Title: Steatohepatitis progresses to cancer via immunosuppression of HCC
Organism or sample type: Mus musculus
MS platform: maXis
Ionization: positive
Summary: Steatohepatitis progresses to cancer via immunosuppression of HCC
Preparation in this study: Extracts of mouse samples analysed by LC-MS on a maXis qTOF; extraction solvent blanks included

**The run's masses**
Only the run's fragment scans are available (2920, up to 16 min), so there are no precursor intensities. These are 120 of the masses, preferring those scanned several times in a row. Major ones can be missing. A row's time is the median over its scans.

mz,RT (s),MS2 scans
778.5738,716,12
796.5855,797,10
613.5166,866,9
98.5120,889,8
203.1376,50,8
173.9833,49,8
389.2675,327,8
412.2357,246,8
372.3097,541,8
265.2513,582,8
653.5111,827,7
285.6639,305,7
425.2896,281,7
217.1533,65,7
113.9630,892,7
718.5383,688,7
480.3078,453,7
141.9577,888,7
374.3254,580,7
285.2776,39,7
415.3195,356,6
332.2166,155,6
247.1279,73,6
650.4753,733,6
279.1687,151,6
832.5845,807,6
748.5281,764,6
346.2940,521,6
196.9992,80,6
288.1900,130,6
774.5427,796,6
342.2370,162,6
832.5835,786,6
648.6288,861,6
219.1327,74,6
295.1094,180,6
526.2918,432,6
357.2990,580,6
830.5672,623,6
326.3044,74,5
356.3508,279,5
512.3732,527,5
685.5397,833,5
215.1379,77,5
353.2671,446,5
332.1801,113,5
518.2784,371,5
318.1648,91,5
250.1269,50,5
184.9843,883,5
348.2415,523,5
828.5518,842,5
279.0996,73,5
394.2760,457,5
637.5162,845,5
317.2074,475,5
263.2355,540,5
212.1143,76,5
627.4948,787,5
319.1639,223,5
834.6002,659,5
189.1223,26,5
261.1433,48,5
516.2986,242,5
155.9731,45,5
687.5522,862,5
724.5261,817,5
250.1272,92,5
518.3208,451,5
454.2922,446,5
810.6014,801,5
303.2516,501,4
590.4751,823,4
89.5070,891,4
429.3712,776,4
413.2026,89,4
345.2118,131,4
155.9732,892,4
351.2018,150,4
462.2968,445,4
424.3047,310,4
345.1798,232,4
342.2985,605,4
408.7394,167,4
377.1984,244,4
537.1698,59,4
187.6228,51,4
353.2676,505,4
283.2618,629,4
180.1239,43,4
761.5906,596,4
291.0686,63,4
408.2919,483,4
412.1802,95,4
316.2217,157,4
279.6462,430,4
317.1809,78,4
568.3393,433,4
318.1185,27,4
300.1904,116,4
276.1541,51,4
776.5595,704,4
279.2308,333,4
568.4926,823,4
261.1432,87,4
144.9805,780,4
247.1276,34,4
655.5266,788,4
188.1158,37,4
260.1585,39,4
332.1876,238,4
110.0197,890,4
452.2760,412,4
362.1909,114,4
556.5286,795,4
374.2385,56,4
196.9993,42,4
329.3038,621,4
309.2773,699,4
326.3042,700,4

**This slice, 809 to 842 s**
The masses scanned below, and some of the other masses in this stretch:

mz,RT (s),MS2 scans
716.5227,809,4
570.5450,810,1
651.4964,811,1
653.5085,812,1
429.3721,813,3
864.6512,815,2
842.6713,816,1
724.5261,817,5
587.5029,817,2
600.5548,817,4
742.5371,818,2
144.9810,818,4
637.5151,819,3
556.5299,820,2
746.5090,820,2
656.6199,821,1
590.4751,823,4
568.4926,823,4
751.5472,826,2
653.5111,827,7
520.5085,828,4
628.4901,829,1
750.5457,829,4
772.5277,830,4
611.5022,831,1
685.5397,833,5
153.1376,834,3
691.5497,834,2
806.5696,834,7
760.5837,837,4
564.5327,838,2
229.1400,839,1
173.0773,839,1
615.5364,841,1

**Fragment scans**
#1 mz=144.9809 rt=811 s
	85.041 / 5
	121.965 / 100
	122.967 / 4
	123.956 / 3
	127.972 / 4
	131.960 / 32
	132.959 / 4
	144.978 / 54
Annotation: Reads as inorganic or metal-containing ion.

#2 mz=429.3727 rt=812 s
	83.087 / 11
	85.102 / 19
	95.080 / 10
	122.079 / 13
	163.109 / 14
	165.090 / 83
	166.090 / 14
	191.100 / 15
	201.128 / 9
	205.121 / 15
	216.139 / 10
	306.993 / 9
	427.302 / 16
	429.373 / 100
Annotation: Tentative composition C29H49O2+.
Fragment ions:
- 85.102 C6H13+
- 165.090 C10H13O2+
- 201.128 C14H17O+
- 205.121 C13H17O2+
- 429.373 precursor

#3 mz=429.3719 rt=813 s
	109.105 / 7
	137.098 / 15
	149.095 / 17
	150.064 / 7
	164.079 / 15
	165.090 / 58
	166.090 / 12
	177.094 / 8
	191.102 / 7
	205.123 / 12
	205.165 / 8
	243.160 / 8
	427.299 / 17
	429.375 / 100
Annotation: The ion is C29H49O2+.

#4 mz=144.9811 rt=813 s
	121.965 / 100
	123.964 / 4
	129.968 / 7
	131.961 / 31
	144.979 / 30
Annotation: Reads as inorganic or metal-containing ion.

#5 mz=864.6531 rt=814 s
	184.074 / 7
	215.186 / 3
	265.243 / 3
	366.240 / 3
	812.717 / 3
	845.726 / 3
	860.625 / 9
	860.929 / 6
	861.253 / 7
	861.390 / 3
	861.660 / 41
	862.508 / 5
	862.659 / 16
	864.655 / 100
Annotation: Tentative composition C48H91NNaO10+. This ion alone may not settle the call.

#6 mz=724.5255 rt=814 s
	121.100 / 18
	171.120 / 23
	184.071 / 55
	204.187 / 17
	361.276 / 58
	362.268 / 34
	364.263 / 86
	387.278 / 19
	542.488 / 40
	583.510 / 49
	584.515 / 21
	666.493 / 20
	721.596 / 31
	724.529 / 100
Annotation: Tentative composition C41H75NO7P+. Likely class: Glycerophospholipids.
Fragment ions:
- 121.100 C9H13+
- 184.071 C5H15NO4P+
- 362.268 C22H36NO3+
- 583.510 C39H67O3+
- 724.529 precursor

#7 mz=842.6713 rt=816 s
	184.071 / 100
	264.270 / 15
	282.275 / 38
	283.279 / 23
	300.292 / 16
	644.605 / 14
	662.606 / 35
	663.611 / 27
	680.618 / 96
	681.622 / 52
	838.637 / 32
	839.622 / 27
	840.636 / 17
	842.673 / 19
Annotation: Losses from the precursor: C6H10O5 to 680.618, C6H12O6 to 662.606. No confident formula. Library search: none.

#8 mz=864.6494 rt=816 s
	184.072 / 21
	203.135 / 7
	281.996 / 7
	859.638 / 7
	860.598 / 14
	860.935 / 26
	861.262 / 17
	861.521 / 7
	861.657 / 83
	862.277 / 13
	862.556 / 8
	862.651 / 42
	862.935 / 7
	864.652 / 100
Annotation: Tentative composition C50H91NO8P+. Some main peaks are unassigned, so the spectrum may be mixed.

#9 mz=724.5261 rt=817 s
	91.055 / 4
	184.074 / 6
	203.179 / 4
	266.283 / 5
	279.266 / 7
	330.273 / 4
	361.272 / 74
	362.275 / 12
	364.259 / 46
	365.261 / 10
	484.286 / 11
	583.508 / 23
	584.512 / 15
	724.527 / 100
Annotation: The ion is C41H75NO7P+. Likely class: Glycerophospholipids.
Fragment ions:
- 91.055 C7H7+
- 203.179 C15H23+
- 266.283 C18H36N+
- 279.266 C19H35O+
- 361.272 C23H37O3+
- 583.508 C39H67O3+
- 584.512 C35H71NO3P+
- 724.527 precursor

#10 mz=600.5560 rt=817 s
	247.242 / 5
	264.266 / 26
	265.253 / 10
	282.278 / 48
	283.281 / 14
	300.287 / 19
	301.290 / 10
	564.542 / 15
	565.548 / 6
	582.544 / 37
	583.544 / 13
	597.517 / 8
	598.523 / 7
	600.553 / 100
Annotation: Likely formula C36H73NO5 ([M+H]+, ion C36H74NO5+).
Fragment ions:
- 247.242 C18H31+
- 264.266 C18H34N+
- 265.253 C18H33O+
- 282.278 C18H36NO+
- 300.287 C18H38NO2+
- 301.290 C22H37+
- 582.544 C36H72NO4+ loss of H2O
- 600.553 precursor

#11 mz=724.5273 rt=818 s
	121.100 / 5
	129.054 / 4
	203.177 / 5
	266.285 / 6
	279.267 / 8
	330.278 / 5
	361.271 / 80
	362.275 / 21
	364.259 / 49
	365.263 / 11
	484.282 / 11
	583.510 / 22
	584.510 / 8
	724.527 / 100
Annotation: Tentatively the lipid PE O-36:5 (C41H74NO7P, [M+H]+).
Fragment ions:
- 121.100 C9H13+
- 129.054 C6H9O3+
- 203.177 C15H23+
- 266.285 C18H36N+
- 279.267 C19H35O+
- 330.278 C22H36NO+
- 361.271 C23H37O3+
- 484.282 C25H43NO6P+
- 583.510 C39H67O3+
- 584.510 C35H71NO3P+
- 724.527 precursor

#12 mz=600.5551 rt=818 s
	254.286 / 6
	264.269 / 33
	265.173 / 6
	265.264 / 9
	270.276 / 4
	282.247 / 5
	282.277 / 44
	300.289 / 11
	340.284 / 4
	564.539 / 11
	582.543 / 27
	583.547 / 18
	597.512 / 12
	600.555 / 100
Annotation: Tentatively the lipid Cer 36:0;O4 (C36H73NO5, [M+H]+).
Fragment ions:
- 264.269 C18H34N+
- 270.276 C17H36NO+
- 282.277 C18H36NO+
- 300.289 C18H38NO2+
- 582.543 C36H72NO4+ loss of H2O
- 600.555 precursor

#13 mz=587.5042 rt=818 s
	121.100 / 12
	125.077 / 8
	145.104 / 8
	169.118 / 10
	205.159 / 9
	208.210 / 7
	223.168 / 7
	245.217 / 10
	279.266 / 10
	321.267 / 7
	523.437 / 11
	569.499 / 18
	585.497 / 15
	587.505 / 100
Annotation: Tentative composition C38H67O4+. This scan alone may not settle the call.

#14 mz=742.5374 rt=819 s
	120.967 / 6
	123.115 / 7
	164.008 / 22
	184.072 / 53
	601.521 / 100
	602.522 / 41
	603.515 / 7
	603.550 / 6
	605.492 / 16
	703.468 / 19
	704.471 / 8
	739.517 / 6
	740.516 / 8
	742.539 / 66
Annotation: The ion is C41H77NO8P+. Likely class: Glycerophospholipids.
Fragment ions:
- 120.967 C2H2O4P+
- 184.072 C5H15NO4P+
- 601.521 C39H69O4+
- 742.539 precursor

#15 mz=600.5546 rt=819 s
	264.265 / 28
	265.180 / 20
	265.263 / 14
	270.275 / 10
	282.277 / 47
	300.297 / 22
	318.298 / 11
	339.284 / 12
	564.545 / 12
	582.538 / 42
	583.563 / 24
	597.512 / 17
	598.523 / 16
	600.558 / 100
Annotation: Tentative composition C36H74NO5+.

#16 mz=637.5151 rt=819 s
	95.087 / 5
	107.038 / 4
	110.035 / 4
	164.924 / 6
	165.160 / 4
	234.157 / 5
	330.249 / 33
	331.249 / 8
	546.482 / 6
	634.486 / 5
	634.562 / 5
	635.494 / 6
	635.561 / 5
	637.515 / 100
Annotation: Tentative composition C40H70NaO4+. This ion alone may not settle the call.

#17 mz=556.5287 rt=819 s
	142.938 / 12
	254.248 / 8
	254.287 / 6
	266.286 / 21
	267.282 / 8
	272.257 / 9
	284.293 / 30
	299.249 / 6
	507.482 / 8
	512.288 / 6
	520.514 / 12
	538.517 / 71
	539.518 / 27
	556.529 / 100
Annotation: Tentatively the lipid Cer 34:0;O3 (C34H69NO4, [M+H]+).
Fragment ions:
- 254.248 C16H32NO+
- 272.257 C16H34NO2+
- 284.293 C18H38NO+
- 538.517 C34H68NO3+ loss of H2O
- 556.529 precursor

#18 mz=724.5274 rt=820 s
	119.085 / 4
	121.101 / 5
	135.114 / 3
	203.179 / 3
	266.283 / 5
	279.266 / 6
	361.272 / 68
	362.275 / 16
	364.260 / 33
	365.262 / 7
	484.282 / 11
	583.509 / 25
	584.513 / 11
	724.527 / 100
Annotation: Tentatively the lipid PE O-36:5 (C41H74NO7P, [M+H]+).
Fragment ions:
- 119.085 C9H11+
- 121.101 C9H13+
- 203.179 C15H23+
- 266.283 C18H36N+
- 279.266 C19H35O+
- 361.272 C23H37O3+
- 484.282 C25H43NO6P+
- 583.509 C39H67O3+
- 724.527 precursor

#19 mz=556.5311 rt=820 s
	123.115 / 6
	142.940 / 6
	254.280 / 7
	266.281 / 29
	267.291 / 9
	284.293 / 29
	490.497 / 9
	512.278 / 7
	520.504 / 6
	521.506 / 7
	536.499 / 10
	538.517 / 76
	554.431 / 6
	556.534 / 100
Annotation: C34H69NO4, [M+H]+: Cer 34:0;O3 or an isomer (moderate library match). Only the total of carbons and double bonds is known. (ceramide).
Fragment ions:
- 123.115 C9H15+
- 266.281 C18H36N+
- 284.293 C18H38NO+
- 490.497 C33H64NO+
- 520.504 C34H66NO2+ loss of 2 H2O
- 538.517 C34H68NO3+ loss of H2O

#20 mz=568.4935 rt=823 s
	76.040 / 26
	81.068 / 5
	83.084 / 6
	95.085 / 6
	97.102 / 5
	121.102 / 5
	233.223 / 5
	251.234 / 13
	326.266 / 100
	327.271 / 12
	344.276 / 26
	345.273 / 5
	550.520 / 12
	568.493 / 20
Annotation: Likely formula C34H65NO5 ([M+H]+, ion C34H66NO5+).
Possible structures for C34H65NO5 [M+H]+ (probability):
- CC(C)CCCCCCCCCCCC(=O)OC(CCCCCCCCCCCC(C)C)CC(=O)NCC(=O)O (49%)
- CCCCCCCCCCCCCCC(CC(=O)NCC(=O)O)OC(=O)CCCCCCCCCCCC(C)C (9%)
- something else (42%)
Fragment ions:
- 76.040 C2H6NO2+
- 81.068 C6H9+
- 83.084 C6H11+
- 95.085 C7H11+
- 97.102 C7H13+
- 233.223 C17H29+
- 251.234 C17H31O+
- 326.266 C19H36NO3+
- 344.276 C19H38NO4+
- 568.493 precursor

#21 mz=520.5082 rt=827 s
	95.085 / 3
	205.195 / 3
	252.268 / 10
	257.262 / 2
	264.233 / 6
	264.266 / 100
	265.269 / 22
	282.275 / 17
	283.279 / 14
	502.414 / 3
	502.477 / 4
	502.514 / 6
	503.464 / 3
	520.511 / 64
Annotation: Cer 18:1;O2/16:0, C34H67NO3, [M+H-H2O]+; ceramide by its class-specific fragments.
Fragment ions:
- 252.268 C17H34N+
- 264.233 C17H30NO+
- 264.266 C18H34N+
- 282.275 C18H36NO+
- 520.511 precursor

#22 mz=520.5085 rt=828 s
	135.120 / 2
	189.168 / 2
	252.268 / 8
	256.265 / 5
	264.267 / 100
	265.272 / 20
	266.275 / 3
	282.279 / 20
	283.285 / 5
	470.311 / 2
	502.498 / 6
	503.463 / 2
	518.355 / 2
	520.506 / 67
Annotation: Level 3: Cer 18:1;O2/16:0 | C34H67NO3 | [M+H-H2O]+.
Fragment ions:
- 252.268 C17H34N+
- 256.265 C16H34NO+
- 264.267 C18H34N+
- 282.279 C18H36NO+
- 502.498 C34H64NO+ loss of H2O
- 520.506 precursor

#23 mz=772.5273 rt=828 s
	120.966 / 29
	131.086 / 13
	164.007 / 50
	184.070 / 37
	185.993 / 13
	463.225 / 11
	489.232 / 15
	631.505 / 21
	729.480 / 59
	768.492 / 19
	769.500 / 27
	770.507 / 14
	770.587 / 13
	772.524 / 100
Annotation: Tentative composition C43H76NNaO7P+. This ion alone may not settle the call.
Fragment ions:
- 131.086 C10H11+
- 164.007 C2H8NNaO4P+
- 463.225 C25H36O6P+
- 489.232 C25H39NaO6P+
- 729.480 C41H71NaO7P+ loss of C2H5N
- 772.524 precursor

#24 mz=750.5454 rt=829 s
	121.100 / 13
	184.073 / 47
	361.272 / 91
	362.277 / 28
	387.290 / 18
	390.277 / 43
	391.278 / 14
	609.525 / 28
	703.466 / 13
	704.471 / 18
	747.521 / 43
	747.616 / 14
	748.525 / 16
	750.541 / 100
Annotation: The ion is C43H77NO7P+.
Fragment ions:
- 121.100 C9H13+
- 361.272 C23H37O3+
- 609.525 C41H69O3+
- 750.541 precursor

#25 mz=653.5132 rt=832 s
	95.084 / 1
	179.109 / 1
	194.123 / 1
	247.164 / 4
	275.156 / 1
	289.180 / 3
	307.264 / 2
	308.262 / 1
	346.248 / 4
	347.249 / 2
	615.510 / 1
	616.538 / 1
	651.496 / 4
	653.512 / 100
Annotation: Tentative composition C40H70NaO5+. This ion alone may not settle the call.

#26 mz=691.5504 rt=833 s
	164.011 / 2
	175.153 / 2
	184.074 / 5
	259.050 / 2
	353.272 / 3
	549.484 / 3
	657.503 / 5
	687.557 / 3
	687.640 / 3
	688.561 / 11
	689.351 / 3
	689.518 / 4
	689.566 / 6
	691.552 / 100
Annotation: No confident formula. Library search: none.

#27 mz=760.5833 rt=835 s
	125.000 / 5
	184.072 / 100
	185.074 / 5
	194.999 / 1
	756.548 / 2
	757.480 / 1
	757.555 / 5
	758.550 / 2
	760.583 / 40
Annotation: Level 3: PC 34:1 | C42H82NO8P | [M+H]+.
Fragment ions:
- 125.000 C2H6O4P+
- 184.072 C5H15NO4P+
- 760.583 precursor

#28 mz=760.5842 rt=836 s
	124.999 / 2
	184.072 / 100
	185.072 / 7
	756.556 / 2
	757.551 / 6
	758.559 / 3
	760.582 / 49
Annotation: Fragments are those of a phosphatidylcholine. Mass fits PC 34:1, C42H82NO8P, as [M+H]+. Sum composition; the individual chains are not resolved.
Fragment ions:
- 184.072 C5H15NO4P+
- 760.582 precursor

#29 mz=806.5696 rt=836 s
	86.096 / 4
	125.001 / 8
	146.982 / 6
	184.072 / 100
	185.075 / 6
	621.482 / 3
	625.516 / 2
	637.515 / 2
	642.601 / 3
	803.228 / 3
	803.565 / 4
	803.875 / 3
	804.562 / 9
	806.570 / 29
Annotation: Likely formula C46H80NO8P ([M+H]+, ion C46H81NO8P+).
Fragment ions:
- 86.096 C5H12N+
- 125.001 C2H6O4P+
- 184.072 C5H15NO4P+
- 806.570 precursor

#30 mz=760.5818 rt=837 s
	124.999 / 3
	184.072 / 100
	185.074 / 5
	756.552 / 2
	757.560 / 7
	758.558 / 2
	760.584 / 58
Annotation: phosphatidylcholine; PC 34:1; C42H82NO8P; [M+H]+.
Fragment ions:
- 184.072 C5H15NO4P+
- 760.584 precursor

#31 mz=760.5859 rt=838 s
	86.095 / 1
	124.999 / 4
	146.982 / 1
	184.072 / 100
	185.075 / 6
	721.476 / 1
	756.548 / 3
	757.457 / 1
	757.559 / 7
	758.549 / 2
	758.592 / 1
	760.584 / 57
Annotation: Lipid: PC 34:1 (C42H82NO8P, [M+H]+).
Fragment ions:
- 184.072 C5H15NO4P+
- 760.584 precursor

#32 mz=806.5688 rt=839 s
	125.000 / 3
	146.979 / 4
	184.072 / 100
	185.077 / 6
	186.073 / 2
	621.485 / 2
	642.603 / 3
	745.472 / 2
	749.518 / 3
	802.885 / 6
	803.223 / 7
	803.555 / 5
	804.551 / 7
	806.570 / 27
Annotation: Likely formula C46H80NO8P ([M+H]+, ion C46H81NO8P+).
Fragment ions:
- 184.072 C5H15NO4P+
- 806.570 precursor

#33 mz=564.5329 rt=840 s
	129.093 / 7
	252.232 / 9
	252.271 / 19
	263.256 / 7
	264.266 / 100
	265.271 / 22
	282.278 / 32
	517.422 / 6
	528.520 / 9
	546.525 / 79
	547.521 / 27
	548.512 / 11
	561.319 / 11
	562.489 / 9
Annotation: Cer 18:1;O2/18:1, C36H69NO3, [M+H]+; ceramide by its class-specific fragments. Double-bond positions are not determined.
Fragment ions:
- 252.232 C16H30NO+
- 264.266 C18H34N+
- 282.278 C18H36NO+
- 546.525 C36H68NO2+ loss of H2O

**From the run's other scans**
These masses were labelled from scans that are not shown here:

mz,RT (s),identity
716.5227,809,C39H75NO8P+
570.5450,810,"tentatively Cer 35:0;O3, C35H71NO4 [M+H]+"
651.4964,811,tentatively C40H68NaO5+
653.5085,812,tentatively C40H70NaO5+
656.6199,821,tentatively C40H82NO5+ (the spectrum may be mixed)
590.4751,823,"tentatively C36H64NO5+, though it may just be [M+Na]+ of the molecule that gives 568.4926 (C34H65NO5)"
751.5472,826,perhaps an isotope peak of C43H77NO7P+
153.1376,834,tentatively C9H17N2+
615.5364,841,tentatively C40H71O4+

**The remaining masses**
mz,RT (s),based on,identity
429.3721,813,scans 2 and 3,tentatively C29H49O2+
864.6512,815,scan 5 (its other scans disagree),tentatively C48H91NNaO10+
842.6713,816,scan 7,not assigned
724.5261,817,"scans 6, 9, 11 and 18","tentatively PE O-36:5, C41H74NO7P [M+H]+"
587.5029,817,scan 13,tentatively C38H67O4+
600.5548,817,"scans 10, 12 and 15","tentatively Cer 36:0;O4, C36H73NO5 [M+H]+"
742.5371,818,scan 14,C41H77NO8P+
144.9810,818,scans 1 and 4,probably an inorganic or metal-containing ion
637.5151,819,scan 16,tentatively C40H70NaO4+
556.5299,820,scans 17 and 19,"tentatively Cer 34:0;O3, C34H69NO4 [M+H]+"
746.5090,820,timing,probably [M+Na]+ of the molecule that gives 724.5261 (tentatively PE O-36:5)
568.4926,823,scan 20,probably C34H65NO5 [M+H]+
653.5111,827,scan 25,tentatively C40H70NaO5+
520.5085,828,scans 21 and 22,"Cer 18:1;O2/16:0, C34H67NO3 [M+H-H2O]+"
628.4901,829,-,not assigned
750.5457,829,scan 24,C43H77NO7P+
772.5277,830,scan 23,tentatively C43H76NNaO7P+
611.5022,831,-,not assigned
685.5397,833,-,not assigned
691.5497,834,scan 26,not assigned
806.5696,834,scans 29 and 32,probably C46H80NO8P [M+H]+
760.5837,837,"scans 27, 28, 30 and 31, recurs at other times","PC 34:1, C42H82NO8P [M+H]+ (perhaps background, or a peak's tail)"
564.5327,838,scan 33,"Cer 18:1;O2/18:1, C36H69NO3 [M+H]+"
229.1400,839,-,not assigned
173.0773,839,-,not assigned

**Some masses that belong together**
- At 817 s, 2 masses probably come from one molecule, tentatively PE O-36:5 (C41H74NO7P): 724.5261 [M+H]+ and 746.5090 [M+Na]+.